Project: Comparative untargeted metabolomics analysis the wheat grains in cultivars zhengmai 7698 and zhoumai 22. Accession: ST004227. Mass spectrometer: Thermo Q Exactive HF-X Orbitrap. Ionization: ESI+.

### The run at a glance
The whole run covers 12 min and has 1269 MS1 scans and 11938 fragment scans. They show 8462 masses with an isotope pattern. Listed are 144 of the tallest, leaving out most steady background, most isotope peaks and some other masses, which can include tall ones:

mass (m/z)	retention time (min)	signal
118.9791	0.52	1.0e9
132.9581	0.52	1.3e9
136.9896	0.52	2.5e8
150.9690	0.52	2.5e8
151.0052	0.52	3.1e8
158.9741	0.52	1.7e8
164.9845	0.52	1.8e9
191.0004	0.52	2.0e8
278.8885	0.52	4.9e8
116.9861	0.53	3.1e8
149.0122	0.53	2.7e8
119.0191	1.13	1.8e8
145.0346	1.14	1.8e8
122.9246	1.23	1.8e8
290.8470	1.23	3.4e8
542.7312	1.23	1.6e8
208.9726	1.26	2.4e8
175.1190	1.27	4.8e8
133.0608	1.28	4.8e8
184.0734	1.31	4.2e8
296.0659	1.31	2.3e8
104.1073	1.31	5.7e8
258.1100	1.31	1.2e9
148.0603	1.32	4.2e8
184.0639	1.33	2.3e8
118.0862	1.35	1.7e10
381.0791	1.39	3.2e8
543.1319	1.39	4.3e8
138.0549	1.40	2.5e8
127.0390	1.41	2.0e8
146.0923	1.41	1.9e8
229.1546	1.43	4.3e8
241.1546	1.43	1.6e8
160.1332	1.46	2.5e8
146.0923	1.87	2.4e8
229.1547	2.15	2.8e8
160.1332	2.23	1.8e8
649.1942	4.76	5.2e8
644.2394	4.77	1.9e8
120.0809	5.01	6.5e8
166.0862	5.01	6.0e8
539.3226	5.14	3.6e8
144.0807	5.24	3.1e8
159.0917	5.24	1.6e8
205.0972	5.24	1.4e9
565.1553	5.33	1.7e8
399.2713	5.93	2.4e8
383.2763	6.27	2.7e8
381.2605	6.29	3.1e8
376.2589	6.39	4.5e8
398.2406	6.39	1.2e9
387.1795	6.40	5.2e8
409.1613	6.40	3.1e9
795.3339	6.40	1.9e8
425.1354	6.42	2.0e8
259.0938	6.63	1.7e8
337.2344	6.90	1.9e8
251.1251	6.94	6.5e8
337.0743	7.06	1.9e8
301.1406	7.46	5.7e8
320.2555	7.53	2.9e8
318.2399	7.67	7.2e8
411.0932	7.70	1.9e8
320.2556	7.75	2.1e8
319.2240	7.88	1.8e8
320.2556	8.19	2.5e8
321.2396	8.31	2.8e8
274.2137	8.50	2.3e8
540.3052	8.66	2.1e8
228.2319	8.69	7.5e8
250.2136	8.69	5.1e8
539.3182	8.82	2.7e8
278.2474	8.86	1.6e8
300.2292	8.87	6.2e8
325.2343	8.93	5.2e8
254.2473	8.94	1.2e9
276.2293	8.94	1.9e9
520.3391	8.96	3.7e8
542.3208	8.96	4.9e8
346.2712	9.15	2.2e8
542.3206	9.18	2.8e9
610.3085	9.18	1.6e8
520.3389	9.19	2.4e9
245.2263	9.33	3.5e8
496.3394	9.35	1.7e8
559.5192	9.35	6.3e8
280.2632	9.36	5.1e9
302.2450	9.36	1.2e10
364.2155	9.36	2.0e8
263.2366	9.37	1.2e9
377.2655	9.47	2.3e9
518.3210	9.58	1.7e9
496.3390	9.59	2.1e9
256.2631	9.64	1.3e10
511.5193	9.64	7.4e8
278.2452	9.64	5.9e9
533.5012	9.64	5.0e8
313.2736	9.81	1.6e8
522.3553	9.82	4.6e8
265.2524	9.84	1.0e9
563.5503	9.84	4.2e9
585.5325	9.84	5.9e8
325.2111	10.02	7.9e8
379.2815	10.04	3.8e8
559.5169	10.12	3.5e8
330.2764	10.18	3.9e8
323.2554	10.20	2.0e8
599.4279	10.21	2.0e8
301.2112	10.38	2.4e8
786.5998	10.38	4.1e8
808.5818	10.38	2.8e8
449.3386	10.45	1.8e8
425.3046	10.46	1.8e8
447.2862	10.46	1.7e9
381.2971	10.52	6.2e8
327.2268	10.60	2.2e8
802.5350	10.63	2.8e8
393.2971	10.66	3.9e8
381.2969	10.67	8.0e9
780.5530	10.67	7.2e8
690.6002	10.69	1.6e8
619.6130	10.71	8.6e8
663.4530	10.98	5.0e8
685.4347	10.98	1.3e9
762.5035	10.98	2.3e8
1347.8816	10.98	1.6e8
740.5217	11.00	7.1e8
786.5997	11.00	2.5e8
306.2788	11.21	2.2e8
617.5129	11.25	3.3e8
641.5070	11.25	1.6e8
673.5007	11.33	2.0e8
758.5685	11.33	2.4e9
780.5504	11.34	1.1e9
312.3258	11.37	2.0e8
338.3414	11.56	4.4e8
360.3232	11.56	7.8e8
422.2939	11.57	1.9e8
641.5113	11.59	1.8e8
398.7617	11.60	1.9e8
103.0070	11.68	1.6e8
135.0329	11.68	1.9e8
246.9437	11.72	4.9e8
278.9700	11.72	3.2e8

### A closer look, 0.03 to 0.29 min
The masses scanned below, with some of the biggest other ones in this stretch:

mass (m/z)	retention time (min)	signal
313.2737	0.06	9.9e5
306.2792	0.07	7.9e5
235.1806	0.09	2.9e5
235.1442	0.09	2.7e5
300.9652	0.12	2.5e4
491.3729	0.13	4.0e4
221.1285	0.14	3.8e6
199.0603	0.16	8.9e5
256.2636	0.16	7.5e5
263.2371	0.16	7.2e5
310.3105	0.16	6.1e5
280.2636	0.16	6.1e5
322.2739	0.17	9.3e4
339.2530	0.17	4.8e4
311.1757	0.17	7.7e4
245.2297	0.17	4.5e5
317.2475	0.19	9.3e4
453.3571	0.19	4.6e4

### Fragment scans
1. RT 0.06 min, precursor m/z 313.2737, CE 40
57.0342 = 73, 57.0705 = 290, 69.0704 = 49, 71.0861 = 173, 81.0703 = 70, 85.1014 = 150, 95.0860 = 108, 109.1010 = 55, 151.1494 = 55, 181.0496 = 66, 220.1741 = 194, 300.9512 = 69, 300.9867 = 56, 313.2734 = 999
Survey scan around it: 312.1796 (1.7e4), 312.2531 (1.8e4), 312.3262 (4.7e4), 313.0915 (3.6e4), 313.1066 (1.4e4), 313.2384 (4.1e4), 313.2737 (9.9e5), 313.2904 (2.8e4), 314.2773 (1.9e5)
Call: Likely the lipid MG 16:0 (C19H38O4, [M+H-H2O]+).
Annotated peaks:
- 313.2734 = C19H37O3+ (precursor)
- 151.1494 = C11H19+ (loss of C8H18O3)
- 109.1010 = C8H13+
- 95.0860 = C7H11+
- 85.1014 = C6H13+
- 81.0703 = C6H9+
- 71.0861 = C5H11+
- 69.0704 = C5H9+
- 57.0705 = C4H9+
- 57.0342 = C3H5O+

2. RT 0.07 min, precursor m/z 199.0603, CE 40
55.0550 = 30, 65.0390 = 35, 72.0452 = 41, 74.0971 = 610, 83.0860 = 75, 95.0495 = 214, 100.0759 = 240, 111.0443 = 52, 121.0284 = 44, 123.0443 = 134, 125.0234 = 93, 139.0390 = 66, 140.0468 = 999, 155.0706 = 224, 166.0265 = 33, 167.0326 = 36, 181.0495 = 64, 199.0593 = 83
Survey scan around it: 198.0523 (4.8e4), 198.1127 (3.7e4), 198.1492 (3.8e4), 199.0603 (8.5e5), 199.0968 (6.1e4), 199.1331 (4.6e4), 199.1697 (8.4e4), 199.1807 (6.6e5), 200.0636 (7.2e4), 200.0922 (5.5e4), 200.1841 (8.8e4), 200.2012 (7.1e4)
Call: [M+H]+ of C9H10O5, probably Syringic acid, COc1cc(C(=O)O)cc(OC)c1O. The spectrum may be mixed.
Annotated peaks:
- 199.0593 = C9H11O5+ (precursor)
- 181.0495 = C9H9O4+ (loss of H2O)
- 155.0706 = C8H11O3+ (loss of CO2)
- 140.0468 = C7H8O3+•
- 139.0390 = C7H7O3+ (loss of C2H4O2)
- 125.0234 = C6H5O3+ (loss of C3H6O2)
- 123.0443 = C7H7O2+ (loss of C2H4O3)
- 121.0284 = C7H5O2+ (loss of C2H6O3)
- 111.0443 = C6H7O2+ (loss of C3H4O3)
- 95.0495 = C6H7O+ (loss of C3H4O4)
- 83.0860 = C6H11+ (loss of C3O5)
Structure candidates for C9H10O5 [M+H]+, most likely first:
- 0.76 Syringic acid, COc1cc(C(=O)O)cc(OC)c1O
- 0.05 3-Hydroxy-4,5-dimethoxybenzoic acid, COc1cc(C(=O)O)cc(O)c1OC
- 0.19 not listed

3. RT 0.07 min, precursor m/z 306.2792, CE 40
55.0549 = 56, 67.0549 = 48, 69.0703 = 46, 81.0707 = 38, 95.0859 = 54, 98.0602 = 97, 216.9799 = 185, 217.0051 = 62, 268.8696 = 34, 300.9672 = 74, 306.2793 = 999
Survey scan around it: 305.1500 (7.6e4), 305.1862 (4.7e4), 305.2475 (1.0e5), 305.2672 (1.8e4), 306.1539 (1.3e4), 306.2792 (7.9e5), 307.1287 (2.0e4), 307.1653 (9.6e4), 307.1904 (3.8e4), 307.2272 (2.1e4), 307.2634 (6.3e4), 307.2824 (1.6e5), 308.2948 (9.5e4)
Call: The ion is C20H36NO+.

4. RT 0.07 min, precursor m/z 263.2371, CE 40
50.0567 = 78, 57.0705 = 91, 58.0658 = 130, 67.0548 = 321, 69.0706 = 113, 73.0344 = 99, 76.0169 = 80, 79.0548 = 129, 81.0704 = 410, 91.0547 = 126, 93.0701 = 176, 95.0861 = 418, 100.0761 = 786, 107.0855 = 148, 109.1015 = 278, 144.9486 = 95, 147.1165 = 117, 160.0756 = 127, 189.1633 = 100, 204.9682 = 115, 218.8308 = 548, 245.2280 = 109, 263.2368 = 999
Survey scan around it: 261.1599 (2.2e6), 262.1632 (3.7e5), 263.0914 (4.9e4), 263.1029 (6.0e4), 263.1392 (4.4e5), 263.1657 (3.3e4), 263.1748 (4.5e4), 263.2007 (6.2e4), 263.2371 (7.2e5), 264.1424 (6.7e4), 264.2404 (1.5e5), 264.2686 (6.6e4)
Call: The ion is C18H31O+. The spectrum may be mixed.
Annotated peaks:
- 263.2368 = C18H31O+ (precursor)
- 245.2280 = C18H29+ (loss of H2O)
- 189.1633 = C14H21+ (loss of C4H10O)
- 147.1165 = C11H15+ (loss of C7H16O)
- 109.1015 = C8H13+ (loss of C10H18O)
- 107.0855 = C8H11+ (loss of C10H20O)
- 95.0861 = C7H11+ (loss of C11H20O)
- 93.0701 = C7H9+ (loss of C11H22O)
- 91.0547 = C7H7+ (loss of C11H24O)
- 81.0704 = C6H9+ (loss of C12H22O)
- 79.0548 = C6H7+ (loss of C12H24O)
- 69.0706 = C5H9+ (loss of C13H22O)
- 67.0548 = C5H7+ (loss of C13H24O)
- 57.0705 = C4H9+

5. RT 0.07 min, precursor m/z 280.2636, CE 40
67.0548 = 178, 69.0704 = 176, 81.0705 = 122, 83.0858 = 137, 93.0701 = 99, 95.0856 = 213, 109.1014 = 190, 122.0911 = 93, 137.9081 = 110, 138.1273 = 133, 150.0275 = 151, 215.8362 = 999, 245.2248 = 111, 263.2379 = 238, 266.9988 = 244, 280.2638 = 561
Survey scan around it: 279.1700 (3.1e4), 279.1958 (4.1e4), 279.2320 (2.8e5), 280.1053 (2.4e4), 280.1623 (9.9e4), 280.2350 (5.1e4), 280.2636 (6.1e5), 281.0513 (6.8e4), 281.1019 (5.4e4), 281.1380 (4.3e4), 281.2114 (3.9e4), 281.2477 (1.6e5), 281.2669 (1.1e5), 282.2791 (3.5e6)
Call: Ion formula probably C18H34NO+.

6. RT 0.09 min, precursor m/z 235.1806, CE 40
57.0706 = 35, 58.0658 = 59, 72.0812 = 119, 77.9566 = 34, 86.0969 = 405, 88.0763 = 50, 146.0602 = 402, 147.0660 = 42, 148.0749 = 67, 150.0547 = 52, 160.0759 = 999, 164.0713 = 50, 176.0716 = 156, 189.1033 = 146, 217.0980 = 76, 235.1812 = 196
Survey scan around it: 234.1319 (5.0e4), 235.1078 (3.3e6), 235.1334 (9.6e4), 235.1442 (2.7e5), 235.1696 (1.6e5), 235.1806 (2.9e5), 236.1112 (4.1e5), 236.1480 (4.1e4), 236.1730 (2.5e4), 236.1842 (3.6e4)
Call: Ion formula probably C14H23N2O+. The spectrum may be mixed.

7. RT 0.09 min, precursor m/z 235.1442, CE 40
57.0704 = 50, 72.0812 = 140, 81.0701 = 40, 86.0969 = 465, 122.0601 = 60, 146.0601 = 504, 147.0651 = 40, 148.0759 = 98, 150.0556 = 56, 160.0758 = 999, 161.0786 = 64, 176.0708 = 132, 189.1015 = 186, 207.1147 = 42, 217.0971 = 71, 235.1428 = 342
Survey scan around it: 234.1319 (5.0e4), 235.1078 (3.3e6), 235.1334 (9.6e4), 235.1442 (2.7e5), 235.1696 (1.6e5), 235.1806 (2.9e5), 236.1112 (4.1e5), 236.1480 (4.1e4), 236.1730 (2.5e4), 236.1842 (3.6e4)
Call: [M+H]+ of C13H18N2O2; best candidate, uncertain: CC(O)CNCCc1c[nH]c2ccc(O)cc12. Likely class: Indoles and derivatives. The spectrum may be mixed.
Annotated peaks:
- 235.1428 = C13H19N2O2+ (precursor)
- 176.0708 = C10H10NO2+ (loss of C3H9N)
- 160.0758 = C10H10NO+ (loss of C3H9NO)
- 150.0556 = C8H8NO2+ (loss of C5H11N)
- 148.0759 = C9H10NO+ (loss of C4H9NO)
- 146.0601 = C9H8NO+ (loss of C4H11NO)
- 122.0601 = C7H8NO+ (loss of C6H11NO)
- 86.0969 = C5H12N+ (loss of C8H7NO2)
- 81.0701 = C6H9+ (loss of C7H10N2O2)
- 72.0812 = C4H10N+ (loss of C9H9NO2)
- 57.0704 = C4H9+ (loss of C9H10N2O2)
Structure candidates for C13H18N2O2 [M+H]+, most likely first:
- 0.53 CC(O)CNCCc1c[nH]c2ccc(O)cc12
- 0.04 CC(CO)NCCc1c[nH]c2ccc(O)cc12
- 0.43 not listed

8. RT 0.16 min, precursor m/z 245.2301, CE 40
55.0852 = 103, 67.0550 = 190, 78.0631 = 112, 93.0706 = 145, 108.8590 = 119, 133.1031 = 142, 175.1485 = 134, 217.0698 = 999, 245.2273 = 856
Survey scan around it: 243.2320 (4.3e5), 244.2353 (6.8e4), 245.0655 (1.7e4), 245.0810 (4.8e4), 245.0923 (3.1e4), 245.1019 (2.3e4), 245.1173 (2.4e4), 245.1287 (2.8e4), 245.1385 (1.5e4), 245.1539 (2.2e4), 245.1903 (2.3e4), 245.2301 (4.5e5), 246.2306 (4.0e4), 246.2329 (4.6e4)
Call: Unassigned.

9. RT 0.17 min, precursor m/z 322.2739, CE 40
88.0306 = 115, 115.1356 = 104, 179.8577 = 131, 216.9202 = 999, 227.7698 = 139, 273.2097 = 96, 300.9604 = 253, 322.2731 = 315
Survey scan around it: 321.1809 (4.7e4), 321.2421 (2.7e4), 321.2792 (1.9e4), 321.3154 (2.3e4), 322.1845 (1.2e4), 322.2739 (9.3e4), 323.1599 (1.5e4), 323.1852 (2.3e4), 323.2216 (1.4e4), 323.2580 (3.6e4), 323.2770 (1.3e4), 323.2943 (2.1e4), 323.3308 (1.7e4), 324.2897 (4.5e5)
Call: Ion formula probably C20H36NO2+. Some main peaks are unassigned, so the spectrum may be mixed.

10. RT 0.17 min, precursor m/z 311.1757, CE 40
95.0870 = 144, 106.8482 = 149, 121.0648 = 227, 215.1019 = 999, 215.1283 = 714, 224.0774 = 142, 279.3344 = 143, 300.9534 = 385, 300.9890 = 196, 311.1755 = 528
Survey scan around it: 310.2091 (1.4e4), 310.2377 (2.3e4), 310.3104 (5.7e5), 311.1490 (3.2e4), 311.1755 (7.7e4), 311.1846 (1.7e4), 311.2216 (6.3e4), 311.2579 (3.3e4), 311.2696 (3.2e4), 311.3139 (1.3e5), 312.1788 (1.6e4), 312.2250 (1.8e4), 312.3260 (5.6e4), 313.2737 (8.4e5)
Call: Ion formula probably C19H23N2O2+. This scan alone may not settle the call. Some main peaks are unassigned, so the spectrum may be mixed. The spectrum may be mixed.

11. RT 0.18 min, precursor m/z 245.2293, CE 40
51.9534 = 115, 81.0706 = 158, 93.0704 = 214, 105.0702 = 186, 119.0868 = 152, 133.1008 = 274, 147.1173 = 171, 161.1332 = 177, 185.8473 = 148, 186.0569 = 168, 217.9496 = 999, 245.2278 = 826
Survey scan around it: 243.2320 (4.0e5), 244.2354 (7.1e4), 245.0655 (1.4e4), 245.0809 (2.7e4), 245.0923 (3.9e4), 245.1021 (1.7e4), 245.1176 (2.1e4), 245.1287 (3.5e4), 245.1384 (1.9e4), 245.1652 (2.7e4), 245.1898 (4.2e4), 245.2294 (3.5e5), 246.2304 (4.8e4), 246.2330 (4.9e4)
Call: Ion formula probably C15H31O2+. What was isolated is the M+2 isotope of that ion.

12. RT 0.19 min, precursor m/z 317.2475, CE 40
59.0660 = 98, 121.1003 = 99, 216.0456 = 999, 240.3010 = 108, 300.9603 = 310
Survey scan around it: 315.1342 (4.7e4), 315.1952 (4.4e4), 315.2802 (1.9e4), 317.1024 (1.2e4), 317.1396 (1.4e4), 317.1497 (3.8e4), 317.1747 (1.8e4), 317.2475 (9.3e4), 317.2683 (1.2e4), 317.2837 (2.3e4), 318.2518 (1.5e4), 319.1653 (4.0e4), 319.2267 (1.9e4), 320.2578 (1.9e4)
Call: Ion formula probably C21H33O2+. Some main peaks are unassigned, so the spectrum may be mixed. The spectrum may be mixed.

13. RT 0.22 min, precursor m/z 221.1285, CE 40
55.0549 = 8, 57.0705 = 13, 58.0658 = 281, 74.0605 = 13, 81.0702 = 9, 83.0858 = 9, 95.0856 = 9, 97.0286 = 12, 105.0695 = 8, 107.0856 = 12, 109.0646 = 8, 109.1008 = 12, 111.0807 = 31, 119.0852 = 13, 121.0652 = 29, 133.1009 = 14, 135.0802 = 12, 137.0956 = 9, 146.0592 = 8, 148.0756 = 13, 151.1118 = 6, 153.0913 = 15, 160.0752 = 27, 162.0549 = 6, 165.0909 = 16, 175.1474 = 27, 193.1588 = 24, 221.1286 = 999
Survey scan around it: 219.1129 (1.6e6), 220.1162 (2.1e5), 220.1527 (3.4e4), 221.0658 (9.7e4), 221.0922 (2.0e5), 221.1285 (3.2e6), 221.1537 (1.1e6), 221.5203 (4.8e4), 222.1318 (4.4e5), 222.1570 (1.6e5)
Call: Likely formula C12H16N2O2 ([M+H]+, ion C12H17N2O2+).
Annotated peaks:
- 221.1286 = C12H17N2O2+ (precursor)
- 165.0909 = C10H13O2+ (loss of C2H4N2)
- 160.0752 = C10H10NO+ (loss of C2H7NO)
- 153.0913 = C9H13O2+ (loss of C3H4N2)
- 148.0756 = C9H10NO+ (loss of C3H7NO)
- 135.0802 = C9H11O+ (loss of C3H6N2O)
- 133.1009 = C10H13+ (loss of C2H4N2O2)
- 121.0652 = C8H9O+ (loss of C4H8N2O)
- 119.0852 = C9H11+ (loss of C3H6N2O2)
- 111.0807 = C7H11O+ (loss of C5H6N2O)
- 109.1008 = C8H13+ (loss of C4H4N2O2)
- 107.0856 = C8H11+ (loss of C4H6N2O2)
- 97.0286 = C5H5O2+ (loss of C7H12N2)
- 74.0605 = C3H8NO+ (loss of C9H9NO)
- 58.0658 = C3H8N+ (loss of C9H9NO2)
- 57.0705 = C4H9+ (loss of C8H8N2O2)
Structure candidates for C12H16N2O2 [M+H]+, most likely first:
- 0.43 O=c1cccc2n1CC1CC2CN(CO)C1
- 0.04 C[N+]1([O-])CC2CC(C1)c1cccc(=O)n1C2
- 0.53 not listed

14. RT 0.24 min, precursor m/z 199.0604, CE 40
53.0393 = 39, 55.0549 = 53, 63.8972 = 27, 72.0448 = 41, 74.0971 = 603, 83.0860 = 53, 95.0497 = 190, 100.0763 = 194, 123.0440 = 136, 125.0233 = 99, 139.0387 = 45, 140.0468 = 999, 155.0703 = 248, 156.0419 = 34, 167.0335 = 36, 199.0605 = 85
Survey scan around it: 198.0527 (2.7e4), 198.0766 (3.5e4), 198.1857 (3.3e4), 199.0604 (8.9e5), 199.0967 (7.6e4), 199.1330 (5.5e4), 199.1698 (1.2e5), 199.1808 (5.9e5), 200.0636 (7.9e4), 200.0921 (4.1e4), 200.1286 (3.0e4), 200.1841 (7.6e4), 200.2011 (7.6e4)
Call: [M+H]+ of C9H10O5, probably Syringic acid, COc1cc(C(=O)O)cc(OC)c1O. Likely class: Benzene and substituted derivatives. The spectrum may be mixed.
Annotated peaks:
- 199.0605 = C9H11O5+ (precursor)
- 155.0703 = C8H11O3+ (loss of CO2)
- 140.0468 = C7H8O3+•
- 139.0387 = C7H7O3+ (loss of C2H4O2)
- 125.0233 = C6H5O3+ (loss of C3H6O2)
- 123.0440 = C7H7O2+ (loss of C2H4O3)
- 95.0497 = C6H7O+ (loss of C3H4O4)
- 83.0860 = C6H11+ (loss of C3O5)
- 55.0549 = C4H7+ (loss of C5H4O5)
Structure candidates for C9H10O5 [M+H]+, most likely first:
- 0.76 Syringic acid, COc1cc(C(=O)O)cc(OC)c1O
- 0.05 3-Hydroxy-4,5-dimethoxybenzoic acid, COc1cc(C(=O)O)cc(O)c1OC
- 0.19 not listed

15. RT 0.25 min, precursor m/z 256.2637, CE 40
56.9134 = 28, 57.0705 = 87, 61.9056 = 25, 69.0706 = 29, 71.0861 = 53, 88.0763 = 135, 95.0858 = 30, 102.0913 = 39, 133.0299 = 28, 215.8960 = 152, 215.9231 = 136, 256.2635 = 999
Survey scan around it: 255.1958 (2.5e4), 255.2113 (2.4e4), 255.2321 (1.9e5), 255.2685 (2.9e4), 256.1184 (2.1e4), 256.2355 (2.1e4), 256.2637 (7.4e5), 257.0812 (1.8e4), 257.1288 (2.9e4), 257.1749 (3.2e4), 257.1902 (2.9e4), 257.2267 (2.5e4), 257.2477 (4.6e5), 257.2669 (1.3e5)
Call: Likely formula C16H33NO ([M+H]+, ion C16H34NO+).
Annotated peaks:
- 256.2635 = C16H34NO+ (precursor)
- 102.0913 = C5H12NO+ (loss of C11H22)
- 95.0858 = C7H11+
- 88.0763 = C4H10NO+ (loss of C12H24)
- 71.0861 = C5H11+ (loss of C11H23NO)
- 69.0706 = C5H9+ (loss of C11H25NO)
- 57.0705 = C4H9+ (loss of C12H25NO)

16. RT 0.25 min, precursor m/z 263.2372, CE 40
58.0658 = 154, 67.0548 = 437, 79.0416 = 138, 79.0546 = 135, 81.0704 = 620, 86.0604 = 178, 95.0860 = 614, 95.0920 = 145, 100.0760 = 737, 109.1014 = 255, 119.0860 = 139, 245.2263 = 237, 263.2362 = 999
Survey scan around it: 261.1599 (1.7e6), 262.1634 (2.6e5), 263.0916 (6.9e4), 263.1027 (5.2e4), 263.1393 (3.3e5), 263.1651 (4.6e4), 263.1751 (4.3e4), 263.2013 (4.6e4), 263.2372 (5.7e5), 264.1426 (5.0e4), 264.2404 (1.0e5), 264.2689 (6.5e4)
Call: The ion is C18H31O+. The spectrum may be mixed.
Annotated peaks:
- 263.2362 = C18H31O+ (precursor)
- 245.2263 = C18H29+ (loss of H2O)
- 119.0860 = C9H11+ (loss of C9H20O)
- 109.1014 = C8H13+ (loss of C10H18O)
- 95.0860 = C7H11+ (loss of C11H20O)
- 81.0704 = C6H9+ (loss of C12H22O)
- 79.0546 = C6H7+ (loss of C12H24O)
- 67.0548 = C5H7+ (loss of C13H24O)

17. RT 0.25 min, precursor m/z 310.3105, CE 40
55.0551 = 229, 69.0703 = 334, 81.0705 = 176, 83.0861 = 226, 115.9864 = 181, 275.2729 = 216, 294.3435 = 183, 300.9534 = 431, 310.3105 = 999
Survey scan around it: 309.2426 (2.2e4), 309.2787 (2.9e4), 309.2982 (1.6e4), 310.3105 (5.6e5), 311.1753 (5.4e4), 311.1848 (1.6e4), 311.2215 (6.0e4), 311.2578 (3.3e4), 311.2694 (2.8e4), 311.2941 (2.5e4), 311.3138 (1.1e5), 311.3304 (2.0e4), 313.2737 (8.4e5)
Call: Ion formula probably C20H40NO+.
Annotated peaks:
- 310.3105 = C20H40NO+ (precursor)
- 275.2729 = C20H35+ (loss of H2O + NH3)
- 83.0861 = C6H11+
- 81.0705 = C6H9+
- 69.0703 = C5H9+
- 55.0551 = C4H7+

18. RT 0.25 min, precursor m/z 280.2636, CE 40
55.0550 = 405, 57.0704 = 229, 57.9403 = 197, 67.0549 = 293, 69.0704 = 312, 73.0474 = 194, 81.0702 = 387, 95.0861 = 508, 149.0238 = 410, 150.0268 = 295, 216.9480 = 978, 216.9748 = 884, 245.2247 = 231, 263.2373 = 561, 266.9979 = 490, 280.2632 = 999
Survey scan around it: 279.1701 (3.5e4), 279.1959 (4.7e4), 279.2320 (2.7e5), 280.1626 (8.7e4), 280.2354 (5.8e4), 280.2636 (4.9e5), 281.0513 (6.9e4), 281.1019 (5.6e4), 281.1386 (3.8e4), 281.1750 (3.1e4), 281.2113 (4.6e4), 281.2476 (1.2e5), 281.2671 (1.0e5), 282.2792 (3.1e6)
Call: The ion is C18H34NO+.

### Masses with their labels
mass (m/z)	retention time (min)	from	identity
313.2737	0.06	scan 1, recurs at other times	likely MG 16:0, C19H38O4 [M+H-H2O]+ (perhaps background, or a peak's tail)
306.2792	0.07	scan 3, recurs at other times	probably C20H36NO+ (perhaps background, or a peak's tail)
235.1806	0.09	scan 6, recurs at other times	tentatively C14H23N2O+ (the spectrum may be mixed) (perhaps background, or a peak's tail)
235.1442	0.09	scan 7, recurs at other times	tentatively CC(O)CNCCc1c[nH]c2ccc(O)cc12, C13H18N2O2 [M+H]+ (the spectrum may be mixed) (perhaps background, or a peak's tail)
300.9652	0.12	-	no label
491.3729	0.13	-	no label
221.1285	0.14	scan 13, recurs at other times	probably C12H16N2O2 [M+H]+ (perhaps background, or a peak's tail)
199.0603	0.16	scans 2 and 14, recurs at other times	likely Syringic acid, C9H10O5 [M+H]+ (the spectrum may be mixed) (perhaps background, or a peak's tail)
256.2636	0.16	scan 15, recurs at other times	probably C16H33NO [M+H]+ (perhaps background, or a peak's tail)
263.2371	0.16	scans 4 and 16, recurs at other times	C18H31O+ (the spectrum may be mixed) (perhaps background, or a peak's tail)
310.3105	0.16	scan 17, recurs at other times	tentatively C20H40NO+ (perhaps background, or a peak's tail)
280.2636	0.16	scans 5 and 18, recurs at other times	tentatively C18H34NO+ (perhaps background, or a peak's tail)
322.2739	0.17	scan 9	tentatively C20H36NO2+ (the spectrum may be mixed)
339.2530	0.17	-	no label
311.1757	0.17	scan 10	tentatively C19H23N2O2+ (the spectrum may be mixed)
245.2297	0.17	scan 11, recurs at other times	perhaps an isotope peak of C15H31O2+ (perhaps background, or a peak's tail)
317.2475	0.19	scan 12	tentatively C21H33O2+ (the spectrum may be mixed)
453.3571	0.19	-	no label